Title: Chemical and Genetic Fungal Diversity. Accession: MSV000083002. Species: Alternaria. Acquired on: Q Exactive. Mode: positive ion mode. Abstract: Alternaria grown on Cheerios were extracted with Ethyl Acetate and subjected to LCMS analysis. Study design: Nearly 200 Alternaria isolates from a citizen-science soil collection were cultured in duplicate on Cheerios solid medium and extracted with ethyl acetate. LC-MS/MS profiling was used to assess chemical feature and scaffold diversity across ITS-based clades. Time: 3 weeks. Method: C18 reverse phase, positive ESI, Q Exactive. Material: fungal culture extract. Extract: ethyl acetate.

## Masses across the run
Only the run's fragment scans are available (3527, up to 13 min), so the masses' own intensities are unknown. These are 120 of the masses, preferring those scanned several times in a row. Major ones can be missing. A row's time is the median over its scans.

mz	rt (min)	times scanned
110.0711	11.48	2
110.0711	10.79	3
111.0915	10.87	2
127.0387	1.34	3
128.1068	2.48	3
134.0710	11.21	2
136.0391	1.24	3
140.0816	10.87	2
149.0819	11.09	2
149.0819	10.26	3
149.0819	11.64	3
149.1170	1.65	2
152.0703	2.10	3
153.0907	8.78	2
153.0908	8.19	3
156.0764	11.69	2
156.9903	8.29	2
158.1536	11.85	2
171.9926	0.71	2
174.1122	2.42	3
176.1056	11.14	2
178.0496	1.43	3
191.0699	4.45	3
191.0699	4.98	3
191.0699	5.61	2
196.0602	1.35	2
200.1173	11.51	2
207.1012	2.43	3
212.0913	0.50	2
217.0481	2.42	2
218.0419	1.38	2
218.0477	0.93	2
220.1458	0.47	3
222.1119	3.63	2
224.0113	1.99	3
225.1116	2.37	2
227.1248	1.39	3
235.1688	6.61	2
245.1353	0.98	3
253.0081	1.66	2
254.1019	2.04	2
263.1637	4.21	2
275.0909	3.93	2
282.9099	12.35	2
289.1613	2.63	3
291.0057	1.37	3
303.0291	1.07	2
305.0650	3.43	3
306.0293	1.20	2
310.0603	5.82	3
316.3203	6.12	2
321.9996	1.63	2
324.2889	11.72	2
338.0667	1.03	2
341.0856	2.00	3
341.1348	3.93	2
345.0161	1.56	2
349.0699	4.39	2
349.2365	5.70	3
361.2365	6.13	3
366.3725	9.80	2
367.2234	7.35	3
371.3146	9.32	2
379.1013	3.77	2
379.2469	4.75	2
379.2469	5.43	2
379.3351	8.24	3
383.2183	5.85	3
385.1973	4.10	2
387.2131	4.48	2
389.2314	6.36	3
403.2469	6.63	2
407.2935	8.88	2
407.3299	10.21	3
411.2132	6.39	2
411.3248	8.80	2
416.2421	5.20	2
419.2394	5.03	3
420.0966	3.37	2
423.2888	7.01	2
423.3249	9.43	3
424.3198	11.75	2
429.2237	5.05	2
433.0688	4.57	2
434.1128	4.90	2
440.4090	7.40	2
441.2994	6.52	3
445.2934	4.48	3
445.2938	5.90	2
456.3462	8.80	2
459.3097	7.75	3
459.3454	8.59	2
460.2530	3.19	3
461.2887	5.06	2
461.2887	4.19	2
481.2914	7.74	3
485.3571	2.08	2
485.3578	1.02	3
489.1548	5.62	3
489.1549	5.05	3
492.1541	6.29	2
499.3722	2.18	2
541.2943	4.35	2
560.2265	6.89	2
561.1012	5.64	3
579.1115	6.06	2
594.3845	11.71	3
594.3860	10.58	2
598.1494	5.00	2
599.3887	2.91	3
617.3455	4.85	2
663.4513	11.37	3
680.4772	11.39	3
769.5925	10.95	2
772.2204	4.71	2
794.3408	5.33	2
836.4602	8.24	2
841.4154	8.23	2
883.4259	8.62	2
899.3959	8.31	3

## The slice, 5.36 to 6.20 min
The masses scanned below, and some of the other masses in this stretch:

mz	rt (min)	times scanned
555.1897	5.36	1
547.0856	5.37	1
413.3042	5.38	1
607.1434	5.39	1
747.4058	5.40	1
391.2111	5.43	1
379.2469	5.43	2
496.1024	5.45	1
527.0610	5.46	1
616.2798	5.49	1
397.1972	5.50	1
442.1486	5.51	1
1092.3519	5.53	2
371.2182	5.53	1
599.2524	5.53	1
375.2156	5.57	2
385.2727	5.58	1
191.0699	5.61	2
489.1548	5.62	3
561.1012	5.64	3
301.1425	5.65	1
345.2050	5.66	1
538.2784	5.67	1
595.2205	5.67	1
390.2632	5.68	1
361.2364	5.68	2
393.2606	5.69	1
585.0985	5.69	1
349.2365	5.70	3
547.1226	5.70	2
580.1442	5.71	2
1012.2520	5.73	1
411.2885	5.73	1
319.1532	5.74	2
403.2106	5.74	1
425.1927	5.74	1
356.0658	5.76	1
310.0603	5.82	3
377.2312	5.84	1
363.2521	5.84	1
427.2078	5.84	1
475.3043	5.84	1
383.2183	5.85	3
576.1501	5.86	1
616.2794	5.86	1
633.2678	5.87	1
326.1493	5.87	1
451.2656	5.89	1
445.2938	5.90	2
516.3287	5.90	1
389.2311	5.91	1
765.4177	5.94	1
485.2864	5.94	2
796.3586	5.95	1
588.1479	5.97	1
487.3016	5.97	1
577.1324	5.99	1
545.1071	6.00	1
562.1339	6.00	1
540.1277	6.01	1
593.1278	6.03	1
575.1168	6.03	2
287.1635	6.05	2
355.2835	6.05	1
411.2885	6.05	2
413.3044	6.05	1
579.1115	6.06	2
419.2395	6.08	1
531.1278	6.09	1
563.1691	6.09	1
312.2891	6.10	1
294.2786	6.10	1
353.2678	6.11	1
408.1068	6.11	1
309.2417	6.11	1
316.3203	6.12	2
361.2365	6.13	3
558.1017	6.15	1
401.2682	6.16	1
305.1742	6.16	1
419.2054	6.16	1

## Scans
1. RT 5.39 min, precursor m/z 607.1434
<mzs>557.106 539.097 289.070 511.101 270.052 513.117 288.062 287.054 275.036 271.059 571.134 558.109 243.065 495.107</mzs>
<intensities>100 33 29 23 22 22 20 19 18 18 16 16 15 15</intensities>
C31H27O13+; most likely C31H26O13 as [M+H]+. No structure assigned.
Assigned peaks: 557.106 = C30H21O11+; 539.097 = C30H19O10+; 513.117 = C29H21O9+; 511.101 = C29H19O9+; 495.107 = C29H19O8+; 289.070 = C15H13O6+; 288.062 = C15H12O6+•; 287.054 = C15H11O6+; 271.059 = C15H11O5+; 270.052 = C15H10O5+•; 243.065 = C14H11O4+

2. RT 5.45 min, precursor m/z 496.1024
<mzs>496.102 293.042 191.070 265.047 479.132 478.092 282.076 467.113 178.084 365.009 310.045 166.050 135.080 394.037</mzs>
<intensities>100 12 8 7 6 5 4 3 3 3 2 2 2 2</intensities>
Level 4: C18H16F2N7O8+.
Assigned peaks: 496.102 = precursor; 478.092 = C18H14F2N7O7+; 310.045 = C15H8N3O5+; 166.050 = C8H8NO3+; 135.080 = C9H11O+

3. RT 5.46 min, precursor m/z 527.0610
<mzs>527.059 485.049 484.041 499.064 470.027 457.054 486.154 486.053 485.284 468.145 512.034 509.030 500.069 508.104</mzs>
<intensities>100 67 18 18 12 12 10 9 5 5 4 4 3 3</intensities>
Tentative formulas, best first: C23H20NaO11S+ 0.08. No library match.

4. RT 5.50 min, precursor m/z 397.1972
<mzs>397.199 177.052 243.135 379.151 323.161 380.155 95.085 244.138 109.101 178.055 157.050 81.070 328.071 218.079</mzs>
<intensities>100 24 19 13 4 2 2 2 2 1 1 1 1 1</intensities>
C22H30NaO5+; most likely C22H30O5 as [M+Na]+. No structure assigned.
Assigned peaks: 397.199 = precursor; 323.161 = C19H24NaO3+; 243.135 = C14H20NaO2+; 177.052 = C8H10NaO3+; 157.050 = C7H9O4+; 109.101 = C8H13+; 95.085 = C7H11+; 81.070 = C6H9+

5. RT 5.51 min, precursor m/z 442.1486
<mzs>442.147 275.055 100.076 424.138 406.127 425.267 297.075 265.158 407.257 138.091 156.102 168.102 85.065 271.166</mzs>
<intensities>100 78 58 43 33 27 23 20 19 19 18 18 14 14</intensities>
Ion formula probably C23H24NO8+.
Assigned peaks: 442.147 = precursor; 424.138 = C23H22NO7+; 406.127 = C23H20NO6+; 297.075 = C17H13O5+; 275.055 = C14H11O6+; 265.158 = C19H21O+; 168.102 = C9H14NO2+; 156.102 = C8H14NO2+; 138.091 = C8H12NO+; 100.076 = C5H10NO+; 85.065 = C5H9O+

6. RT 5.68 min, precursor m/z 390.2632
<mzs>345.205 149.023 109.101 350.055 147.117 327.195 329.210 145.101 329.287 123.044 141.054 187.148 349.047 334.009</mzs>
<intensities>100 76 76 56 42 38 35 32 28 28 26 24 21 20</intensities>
C23H36NO4+; most likely C23H32O4 as [M+NH4]+. No structure assigned.
Assigned peaks: 345.205 = C21H29O4+; 329.210 = C21H29O3+; 327.195 = C21H27O3+; 187.148 = C14H19+; 149.023 = C8H5O3+; 147.117 = C11H15+; 145.101 = C11H13+; 141.054 = C7H9O3+; 123.044 = C7H7O2+; 109.101 = C8H13+

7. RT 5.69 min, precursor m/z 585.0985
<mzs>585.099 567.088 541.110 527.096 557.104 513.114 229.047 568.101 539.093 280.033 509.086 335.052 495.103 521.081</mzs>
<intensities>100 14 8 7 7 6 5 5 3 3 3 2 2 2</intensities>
C29H22NaO12+; most likely C29H22O12 as [M+Na]+. No structure assigned.
Assigned peaks: 585.099 = precursor; 567.088 = C29H20NaO11+; 557.104 = C28H22NaO11+; 541.110 = C28H22NaO10+; 539.093 = C28H20NaO10+; 527.096 = C29H19O10+; 513.114 = C27H22NaO9+; 509.086 = C29H17O9+; 495.103 = C27H20NaO8+; 335.052 = C17H12NaO6+; 280.033 = C14H9NaO5+•; 229.047 = C11H10NaO4+

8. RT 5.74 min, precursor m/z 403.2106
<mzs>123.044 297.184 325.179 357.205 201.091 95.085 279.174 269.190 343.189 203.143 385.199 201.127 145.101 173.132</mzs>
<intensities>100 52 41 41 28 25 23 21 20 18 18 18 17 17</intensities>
Ion formula C23H31O6+; adduct and structure open. Class: Prenol lipids.
Assigned peaks: 385.199 = C23H29O5+; 357.205 = C22H29O4+; 343.189 = C21H27O4+; 325.179 = C21H25O3+; 297.184 = C20H25O2+; 279.174 = C20H23O+; 269.190 = C19H25O+; 203.143 = C14H19O+; 201.127 = C14H17O+; 201.091 = C13H13O2+; 173.132 = C13H17+; 145.101 = C11H13+; 123.044 = C7H7O2+; 95.085 = C7H11+

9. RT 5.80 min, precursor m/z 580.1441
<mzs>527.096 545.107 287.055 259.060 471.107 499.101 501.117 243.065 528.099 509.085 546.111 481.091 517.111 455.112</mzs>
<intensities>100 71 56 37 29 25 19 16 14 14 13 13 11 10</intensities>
Comes out with scan 7, and the two masses fit one molecule, C29H22O12, as [M+Na]+ there and [M+NH4]+ here. The ion is then C29H26NO12+.
Assigned peaks: 545.107 = C29H21O11+; 527.096 = C29H19O10+; 517.111 = C28H21O10+; 509.085 = C29H17O9+; 501.117 = C28H21O9+; 499.101 = C28H19O9+; 481.091 = C28H17O8+; 471.107 = C27H19O8+; 455.112 = C27H19O7+; 287.055 = C15H11O6+; 259.060 = C14H11O5+; 243.065 = C14H11O4+

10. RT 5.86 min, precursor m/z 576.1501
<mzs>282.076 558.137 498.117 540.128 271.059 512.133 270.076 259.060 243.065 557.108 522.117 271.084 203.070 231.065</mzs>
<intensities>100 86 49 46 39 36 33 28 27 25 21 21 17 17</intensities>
C30H26NO11+; most likely C30H25NO11 as [M+H]+. No structure assigned.
Assigned peaks: 558.137 = C30H24NO10+; 540.128 = C30H22NO9+; 522.117 = C30H20NO8+; 512.133 = C29H22NO8+; 498.117 = C28H20NO8+; 282.076 = C16H12NO4+; 271.084 = C15H13NO4+•; 271.059 = C15H11O5+; 270.076 = C15H12NO4+; 259.060 = C14H11O5+; 243.065 = C14H11O4+; 231.065 = C13H11O4+; 203.070 = C12H11O3+

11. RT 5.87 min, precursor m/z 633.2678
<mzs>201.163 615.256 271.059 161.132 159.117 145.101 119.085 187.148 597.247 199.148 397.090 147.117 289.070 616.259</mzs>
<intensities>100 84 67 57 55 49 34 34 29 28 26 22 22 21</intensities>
Ion formula probably C36H41O10+.
Assigned peaks: 615.256 = C36H39O9+; 597.247 = C36H37O8+; 397.090 = C21H17O8+; 289.070 = C15H13O6+; 271.059 = C15H11O5+; 201.163 = C15H21+; 199.148 = C15H19+; 187.148 = C14H19+; 161.132 = C12H17+; 159.117 = C12H15+; 147.117 = C11H15+; 145.101 = C11H13+; 119.085 = C9H11+

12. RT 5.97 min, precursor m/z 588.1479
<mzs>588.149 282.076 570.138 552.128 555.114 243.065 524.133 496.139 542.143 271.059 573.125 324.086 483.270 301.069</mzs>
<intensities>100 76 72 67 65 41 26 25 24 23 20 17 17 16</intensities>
C31H26NO11+; most likely C31H25NO11 as [M+H]+. No structure assigned.
Assigned peaks: 588.149 = precursor; 573.125 = C30H23NO11+•; 570.138 = C31H24NO10+; 555.114 = C30H21NO10+•; 552.128 = C31H22NO9+; 542.143 = C30H24NO9+; 524.133 = C30H22NO8+; 496.139 = C29H22NO7+; 324.086 = C18H14NO5+; 301.069 = C16H13O6+; 282.076 = C16H12NO4+; 271.059 = C15H11O5+; 243.065 = C14H11O4+

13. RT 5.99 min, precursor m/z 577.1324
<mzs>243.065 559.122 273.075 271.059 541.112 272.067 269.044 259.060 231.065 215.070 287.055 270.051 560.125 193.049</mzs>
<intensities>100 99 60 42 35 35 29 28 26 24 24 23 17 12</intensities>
Ion formula C30H25O12+; adduct and structure open.
Assigned peaks: 559.122 = C30H23O11+; 541.112 = C30H21O10+; 287.055 = C15H11O6+; 273.075 = C15H13O5+; 272.067 = C15H12O5+•; 271.059 = C15H11O5+; 270.051 = C15H10O5+•; 269.044 = C15H9O5+; 259.060 = C14H11O5+; 243.065 = C14H11O4+; 231.065 = C13H11O4+; 215.070 = C13H11O3+; 193.049 = C10H9O4+

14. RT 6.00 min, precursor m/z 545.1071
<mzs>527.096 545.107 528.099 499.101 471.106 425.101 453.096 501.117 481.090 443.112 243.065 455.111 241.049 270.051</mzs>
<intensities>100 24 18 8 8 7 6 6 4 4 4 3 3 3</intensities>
Ion formula C29H21O11+; adduct and structure open.
Assigned peaks: 545.107 = precursor; 527.096 = C29H19O10+; 501.117 = C28H21O9+; 499.101 = C28H19O9+; 481.090 = C28H17O8+; 471.106 = C27H19O8+; 453.096 = C27H17O7+; 425.101 = C26H17O6+

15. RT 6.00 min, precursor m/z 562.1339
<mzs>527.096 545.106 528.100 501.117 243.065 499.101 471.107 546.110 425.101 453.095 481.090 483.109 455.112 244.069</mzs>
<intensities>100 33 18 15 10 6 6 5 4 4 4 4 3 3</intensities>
C29H24NO11+; most likely C29H20O11 as [M+NH4]+. No structure assigned.
Assigned peaks: 545.106 = C29H21O11+; 527.096 = C29H19O10+; 501.117 = C28H21O9+; 499.101 = C28H19O9+; 481.090 = C28H17O8+; 471.107 = C27H19O8+; 453.095 = C27H17O7+; 425.101 = C26H17O6+; 243.065 = C14H11O4+

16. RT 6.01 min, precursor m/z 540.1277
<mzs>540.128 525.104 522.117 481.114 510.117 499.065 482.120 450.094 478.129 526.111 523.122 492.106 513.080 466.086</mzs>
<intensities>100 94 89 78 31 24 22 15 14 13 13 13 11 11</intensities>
C30H22NO9+; most likely C30H21NO9 as [M+H]+. No structure assigned.
Assigned peaks: 540.128 = precursor; 526.111 = C29H20NO9+; 525.104 = C29H19NO9+•; 522.117 = C30H20NO8+; 510.117 = C29H20NO8+; 492.106 = C29H18NO7+; 481.114 = C28H19NO7+•; 478.129 = C29H20NO6+; 450.094 = C24H18O9+•
Candidates for C30H21NO9 [M+H]+, with the chance of each: Fredericamycin A, CC=CC=Cc1cc2cc3c(c(O)c2c(=O)[nH]1)C1(CC3)C(O)=c2c(=O)c3c(=O)cc(OC)c(=O)c=3c(=O)c2=C1O: 0.27; CC=CC=Cc1cc2cc3c(c(O)c2c(=O)[nH]1)CC1(C3)C(O)=c2c(=O)c3c(=O)cc(OC)c(=O)c=3c(=O)c2=C1O: 0.03; something else: 0.70

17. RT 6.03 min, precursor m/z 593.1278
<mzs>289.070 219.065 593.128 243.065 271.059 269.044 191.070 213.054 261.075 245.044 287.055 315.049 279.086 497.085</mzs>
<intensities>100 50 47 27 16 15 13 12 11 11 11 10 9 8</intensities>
Ion formula probably C30H25O13+.
Assigned peaks: 593.128 = precursor; 497.085 = C28H17O9+; 315.049 = C16H11O7+; 289.070 = C15H13O6+; 287.055 = C15H11O6+; 279.086 = C14H15O6+; 271.059 = C15H11O5+; 269.044 = C15H9O5+; 261.075 = C14H13O5+; 245.044 = C13H9O5+; 243.065 = C14H11O4+; 219.065 = C12H11O4+; 213.054 = C13H9O3+; 191.070 = C11H11O3+

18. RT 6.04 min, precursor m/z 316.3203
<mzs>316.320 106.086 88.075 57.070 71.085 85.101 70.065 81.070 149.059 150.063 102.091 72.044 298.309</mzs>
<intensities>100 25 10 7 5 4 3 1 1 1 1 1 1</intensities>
Ion formula C19H42NO2+; adduct and structure open.
Assigned peaks: 316.320 = precursor; 85.101 = C6H13+; 81.070 = C6H9+; 71.085 = C5H11+; 57.070 = C4H9+

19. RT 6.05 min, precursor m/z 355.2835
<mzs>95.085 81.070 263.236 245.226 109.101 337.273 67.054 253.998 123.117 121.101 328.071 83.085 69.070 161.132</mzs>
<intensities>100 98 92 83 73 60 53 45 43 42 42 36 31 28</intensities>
Ion formula C21H39O4+; adduct and structure open.
Assigned peaks: 337.273 = C21H37O3+; 263.236 = C18H31O+; 245.226 = C18H29+; 161.132 = C12H17+; 123.117 = C9H15+; 121.101 = C9H13+; 109.101 = C8H13+; 95.085 = C7H11+; 83.085 = C6H11+; 81.070 = C6H9+; 69.070 = C5H9+; 67.054 = C5H7+

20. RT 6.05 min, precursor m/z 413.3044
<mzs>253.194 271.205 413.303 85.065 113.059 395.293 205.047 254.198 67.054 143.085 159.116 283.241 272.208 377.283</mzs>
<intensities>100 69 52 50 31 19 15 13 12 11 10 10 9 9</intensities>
Ion formula C27H41O3+; adduct and structure open. Class: Steroids and steroid derivatives.
Assigned peaks: 413.303 = precursor; 395.293 = C27H39O2+; 377.283 = C27H37O+; 283.241 = C21H31+; 271.205 = C19H27O+; 253.194 = C19H25+; 159.116 = C12H15+; 143.085 = C11H11+; 113.059 = C6H9O2+; 85.065 = C5H9O+; 67.054 = C5H7+

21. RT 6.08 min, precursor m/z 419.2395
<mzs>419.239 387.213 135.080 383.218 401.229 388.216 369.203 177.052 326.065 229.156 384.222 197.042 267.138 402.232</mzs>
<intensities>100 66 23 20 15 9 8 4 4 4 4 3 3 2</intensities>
C22H36NaO6+; most likely C22H36O6 as [M+Na]+. No structure assigned.
Assigned peaks: 419.239 = precursor; 401.229 = C22H34NaO5+; 387.213 = C21H32NaO5+; 229.156 = C14H22NaO+; 197.042 = C7H10NaO5+; 177.052 = C8H10NaO3+; 135.080 = C9H11O+

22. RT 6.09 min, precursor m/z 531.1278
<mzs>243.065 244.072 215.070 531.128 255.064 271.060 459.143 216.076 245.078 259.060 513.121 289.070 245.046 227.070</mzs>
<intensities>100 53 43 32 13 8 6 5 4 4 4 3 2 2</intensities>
Ion formula probably C29H23O10+.
Assigned peaks: 531.128 = precursor; 459.143 = C27H23O7+; 271.060 = C15H11O5+; 255.064 = C15H11O4+; 244.072 = C14H12O4+•; 243.065 = C14H11O4+; 215.070 = C13H11O3+
Candidates for C29H22O10 [M+H]+, with the chance of each: Ustilaginoidin O, Cc1oc2cc3c(-c4c(O)cc(O)c5c(O)c6c(cc45)OC(C)CC6=O)c(=O)cc(O)c3c(O)c2c(O)c1C: 0.12; something else: 0.88

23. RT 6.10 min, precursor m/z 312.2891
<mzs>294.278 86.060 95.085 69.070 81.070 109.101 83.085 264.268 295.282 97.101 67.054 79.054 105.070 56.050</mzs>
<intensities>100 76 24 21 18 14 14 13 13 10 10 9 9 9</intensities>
Tentatively the lipid SPB 19:2;O2 (C19H37NO2, [M+H]+).
Assigned peaks: 294.278 = C19H36NO+; 264.268 = C18H34N+; 109.101 = C8H13+; 105.070 = C8H9+; 97.101 = C7H13+; 95.085 = C7H11+; 86.060 = C4H8NO+; 83.085 = C6H11+; 81.070 = C6H9+; 79.054 = C6H7+; 69.070 = C5H9+; 67.054 = C5H7+; 56.050 = C3H6N+

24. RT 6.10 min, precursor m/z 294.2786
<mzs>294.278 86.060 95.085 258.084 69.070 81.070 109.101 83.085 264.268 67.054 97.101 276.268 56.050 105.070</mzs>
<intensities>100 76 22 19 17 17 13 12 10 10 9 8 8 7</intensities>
Comes out with scan 23, and together they fit one molecule, C19H37NO2, as [M+H]+ there and [M+H-H2O]+ here. That would make the ion C19H36NO+.
Assigned peaks: 294.278 = precursor; 276.268 = C19H34N+; 264.268 = C18H34N+; 109.101 = C8H13+; 105.070 = C8H9+; 97.101 = C7H13+; 95.085 = C7H11+; 86.060 = C4H8NO+; 83.085 = C6H11+; 81.070 = C6H9+; 69.070 = C5H9+; 67.054 = C5H7+; 56.050 = C3H6N+

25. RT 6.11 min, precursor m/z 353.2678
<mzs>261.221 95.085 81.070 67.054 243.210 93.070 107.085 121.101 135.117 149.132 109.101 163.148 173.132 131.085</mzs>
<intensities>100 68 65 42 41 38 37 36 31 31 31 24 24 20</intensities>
Lipid MG 18:3 (C21H36O4, [M+H]+); chains and positions are not fixed.
Assigned peaks: 261.221 = C18H29O+; 243.210 = C18H27+; 173.132 = C13H17+; 163.148 = C12H19+; 149.132 = C11H17+; 135.117 = C10H15+; 131.085 = C10H11+; 121.101 = C9H13+; 109.101 = C8H13+; 107.085 = C8H11+; 95.085 = C7H11+; 93.070 = C7H9+; 81.070 = C6H9+; 67.054 = C5H7+

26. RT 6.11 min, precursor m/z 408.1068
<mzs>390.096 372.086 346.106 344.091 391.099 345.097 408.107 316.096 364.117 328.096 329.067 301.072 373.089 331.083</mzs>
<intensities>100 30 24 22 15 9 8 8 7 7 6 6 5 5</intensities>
C22H18NO7+; most likely C22H17NO7 as [M+H]+. No structure assigned.
Assigned peaks: 408.107 = precursor; 390.096 = C22H16NO6+; 372.086 = C22H14NO5+; 364.117 = C21H18NO5+; 346.106 = C21H16NO4+; 344.091 = C21H14NO4+; 328.096 = C21H14NO3+; 316.096 = C20H14NO3+

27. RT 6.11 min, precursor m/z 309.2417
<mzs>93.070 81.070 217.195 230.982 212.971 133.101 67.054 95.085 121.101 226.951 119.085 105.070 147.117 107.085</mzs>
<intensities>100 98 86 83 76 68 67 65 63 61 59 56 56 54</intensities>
Ion formula C19H33O3+; adduct and structure open.
Assigned peaks: 217.195 = C16H25+; 147.117 = C11H15+; 133.101 = C10H13+; 121.101 = C9H13+; 119.085 = C9H11+; 107.085 = C8H11+; 105.070 = C8H9+; 95.085 = C7H11+; 93.070 = C7H9+; 81.070 = C6H9+; 67.054 = C5H7+

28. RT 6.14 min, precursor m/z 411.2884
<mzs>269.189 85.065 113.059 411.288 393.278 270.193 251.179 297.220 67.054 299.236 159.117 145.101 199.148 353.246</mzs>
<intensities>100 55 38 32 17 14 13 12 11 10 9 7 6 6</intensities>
Ion formula C27H39O3+; adduct and structure open. Class: Steroids and steroid derivatives.
Assigned peaks: 411.288 = precursor; 393.278 = C27H37O2+; 353.246 = C24H33O2+; 299.236 = C21H31O+; 297.220 = C21H29O+; 269.189 = C19H25O+; 251.179 = C19H23+; 199.148 = C15H19+; 159.117 = C12H15+; 145.101 = C11H13+; 113.059 = C6H9O2+; 85.065 = C5H9O+; 67.054 = C5H7+

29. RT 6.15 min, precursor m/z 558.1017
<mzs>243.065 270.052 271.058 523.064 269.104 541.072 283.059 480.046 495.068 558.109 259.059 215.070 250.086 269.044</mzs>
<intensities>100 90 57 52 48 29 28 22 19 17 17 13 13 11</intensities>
C29H20NO11+; most likely C29H16O11 as [M+NH4]+. No structure assigned.
Assigned peaks: 523.064 = C29H15O10+; 283.059 = C16H11O5+; 270.052 = C15H10O5+•; 269.044 = C15H9O5+; 259.059 = C14H11O5+; 250.086 = C16H12NO2+; 243.065 = C14H11O4+; 215.070 = C13H11O3+

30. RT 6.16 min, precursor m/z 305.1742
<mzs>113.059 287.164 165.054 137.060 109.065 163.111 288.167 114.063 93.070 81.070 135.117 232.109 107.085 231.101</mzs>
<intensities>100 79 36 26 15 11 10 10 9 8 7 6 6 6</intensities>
Ion formula C18H25O4+; adduct and structure open.
Assigned peaks: 287.164 = C18H23O3+; 231.101 = C14H15O3+; 165.054 = C9H9O3+; 163.111 = C11H15O+; 137.060 = C8H9O2+; 135.117 = C10H15+; 113.059 = C6H9O2+; 109.065 = C7H9O+; 107.085 = C8H11+; 93.070 = C7H9+; 81.070 = C6H9+

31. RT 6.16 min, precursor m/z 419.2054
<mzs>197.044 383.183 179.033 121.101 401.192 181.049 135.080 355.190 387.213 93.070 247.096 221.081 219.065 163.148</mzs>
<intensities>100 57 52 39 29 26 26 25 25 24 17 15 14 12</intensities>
C23H31O7+; most likely C23H30O7 as [M+H]+. No structure assigned.
Assigned peaks: 355.190 = C22H27O4+; 247.096 = C14H15O4+; 221.081 = C12H13O4+; 219.065 = C12H11O4+; 197.044 = C9H9O5+; 181.049 = C9H9O4+; 179.033 = C9H7O4+; 163.148 = C12H19+; 135.080 = C9H11O+; 121.101 = C9H13+; 93.070 = C7H9+

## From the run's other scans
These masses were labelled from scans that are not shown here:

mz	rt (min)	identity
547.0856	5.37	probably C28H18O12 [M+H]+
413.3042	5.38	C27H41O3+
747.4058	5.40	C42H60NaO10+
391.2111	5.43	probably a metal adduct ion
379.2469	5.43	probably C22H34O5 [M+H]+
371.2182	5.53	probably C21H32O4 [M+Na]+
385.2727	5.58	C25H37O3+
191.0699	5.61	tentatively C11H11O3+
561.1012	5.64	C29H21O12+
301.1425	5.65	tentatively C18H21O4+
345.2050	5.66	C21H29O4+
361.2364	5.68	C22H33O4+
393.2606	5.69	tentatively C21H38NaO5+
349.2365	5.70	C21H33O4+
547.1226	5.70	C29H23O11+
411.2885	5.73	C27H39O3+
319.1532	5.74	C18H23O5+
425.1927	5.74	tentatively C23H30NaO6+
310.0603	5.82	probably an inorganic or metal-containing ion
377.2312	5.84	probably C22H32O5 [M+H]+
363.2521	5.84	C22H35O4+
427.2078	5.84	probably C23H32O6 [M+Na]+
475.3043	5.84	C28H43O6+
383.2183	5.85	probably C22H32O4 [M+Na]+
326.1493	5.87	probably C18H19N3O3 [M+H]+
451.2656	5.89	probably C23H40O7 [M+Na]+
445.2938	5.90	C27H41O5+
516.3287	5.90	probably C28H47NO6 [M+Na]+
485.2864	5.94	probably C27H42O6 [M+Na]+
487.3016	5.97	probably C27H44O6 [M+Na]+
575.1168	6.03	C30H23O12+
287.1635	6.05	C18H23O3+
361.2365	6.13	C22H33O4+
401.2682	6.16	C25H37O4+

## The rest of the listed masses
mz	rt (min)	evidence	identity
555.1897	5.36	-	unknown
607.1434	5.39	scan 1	probably C31H26O13 [M+H]+
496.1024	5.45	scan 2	C18H16F2N7O8+
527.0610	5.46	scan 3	unknown
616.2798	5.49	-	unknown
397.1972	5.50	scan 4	probably C22H30O5 [M+Na]+
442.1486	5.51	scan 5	tentatively C23H24NO8+
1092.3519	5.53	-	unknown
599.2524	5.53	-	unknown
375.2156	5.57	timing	probably [M+H]+ of the molecule that gives 397.1972 (C22H30O5)
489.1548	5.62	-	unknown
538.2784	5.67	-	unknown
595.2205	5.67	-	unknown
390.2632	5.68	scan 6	probably C23H32O4 [M+NH4]+
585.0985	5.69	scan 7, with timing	probably [M+Na]+ of the molecule that gives 580.1442 (C29H22O12)
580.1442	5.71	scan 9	probably C29H22O12 [M+NH4]+
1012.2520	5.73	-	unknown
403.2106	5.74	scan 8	C23H31O6+
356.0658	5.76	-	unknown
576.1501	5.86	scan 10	probably C30H25NO11 [M+H]+
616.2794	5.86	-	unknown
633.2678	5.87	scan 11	tentatively C36H41O10+
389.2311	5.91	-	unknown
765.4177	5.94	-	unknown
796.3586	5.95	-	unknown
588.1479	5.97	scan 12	probably C31H25NO11 [M+H]+
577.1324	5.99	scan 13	C30H25O12+
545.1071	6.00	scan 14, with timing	probably [M+H]+ of the molecule that gives 562.1339 (C29H20O11)
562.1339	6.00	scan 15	probably C29H20O11 [M+NH4]+
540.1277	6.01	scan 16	probably C30H21NO9 [M+H]+
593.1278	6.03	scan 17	tentatively C30H25O13+
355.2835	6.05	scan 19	C21H39O4+
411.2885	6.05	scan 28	C27H39O3+
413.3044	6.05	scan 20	C27H41O3+
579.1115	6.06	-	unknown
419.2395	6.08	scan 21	probably C22H36O6 [M+Na]+
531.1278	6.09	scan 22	tentatively C29H23O10+
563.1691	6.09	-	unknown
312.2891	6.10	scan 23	tentatively SPB 19:2;O2, C19H37NO2 [M+H]+
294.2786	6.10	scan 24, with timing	probably [M+H-H2O]+ of the molecule that gives 312.2891 (tentatively SPB 19:2;O2)
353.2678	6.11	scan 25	MG 18:3, C21H36O4 [M+H]+
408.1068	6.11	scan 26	probably C22H17NO7 [M+H]+
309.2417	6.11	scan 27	C19H33O3+
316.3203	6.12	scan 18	C19H42NO2+
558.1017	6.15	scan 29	probably C29H16O11 [M+NH4]+
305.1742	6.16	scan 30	C18H25O4+
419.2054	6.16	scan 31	probably C23H30O7 [M+H]+

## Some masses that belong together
- At 5.50 min, 2 masses probably come from one molecule, C22H30O5: 397.1972 [M+Na]+ and 375.2156 [M+H]+.
- At 5.71 min, 2 masses probably come from one molecule, C29H22O12: 580.1442 [M+NH4]+ and 585.0985 [M+Na]+.
- At 6.00 min, 2 masses probably come from one molecule, C29H20O11: 562.1339 [M+NH4]+ and 545.1071 [M+H]+.
- At 6.10 min, 2 masses probably come from one molecule, tentatively SPB 19:2;O2 (C19H37NO2): 312.2891 [M+H]+ and 294.2786 [M+H-H2O]+.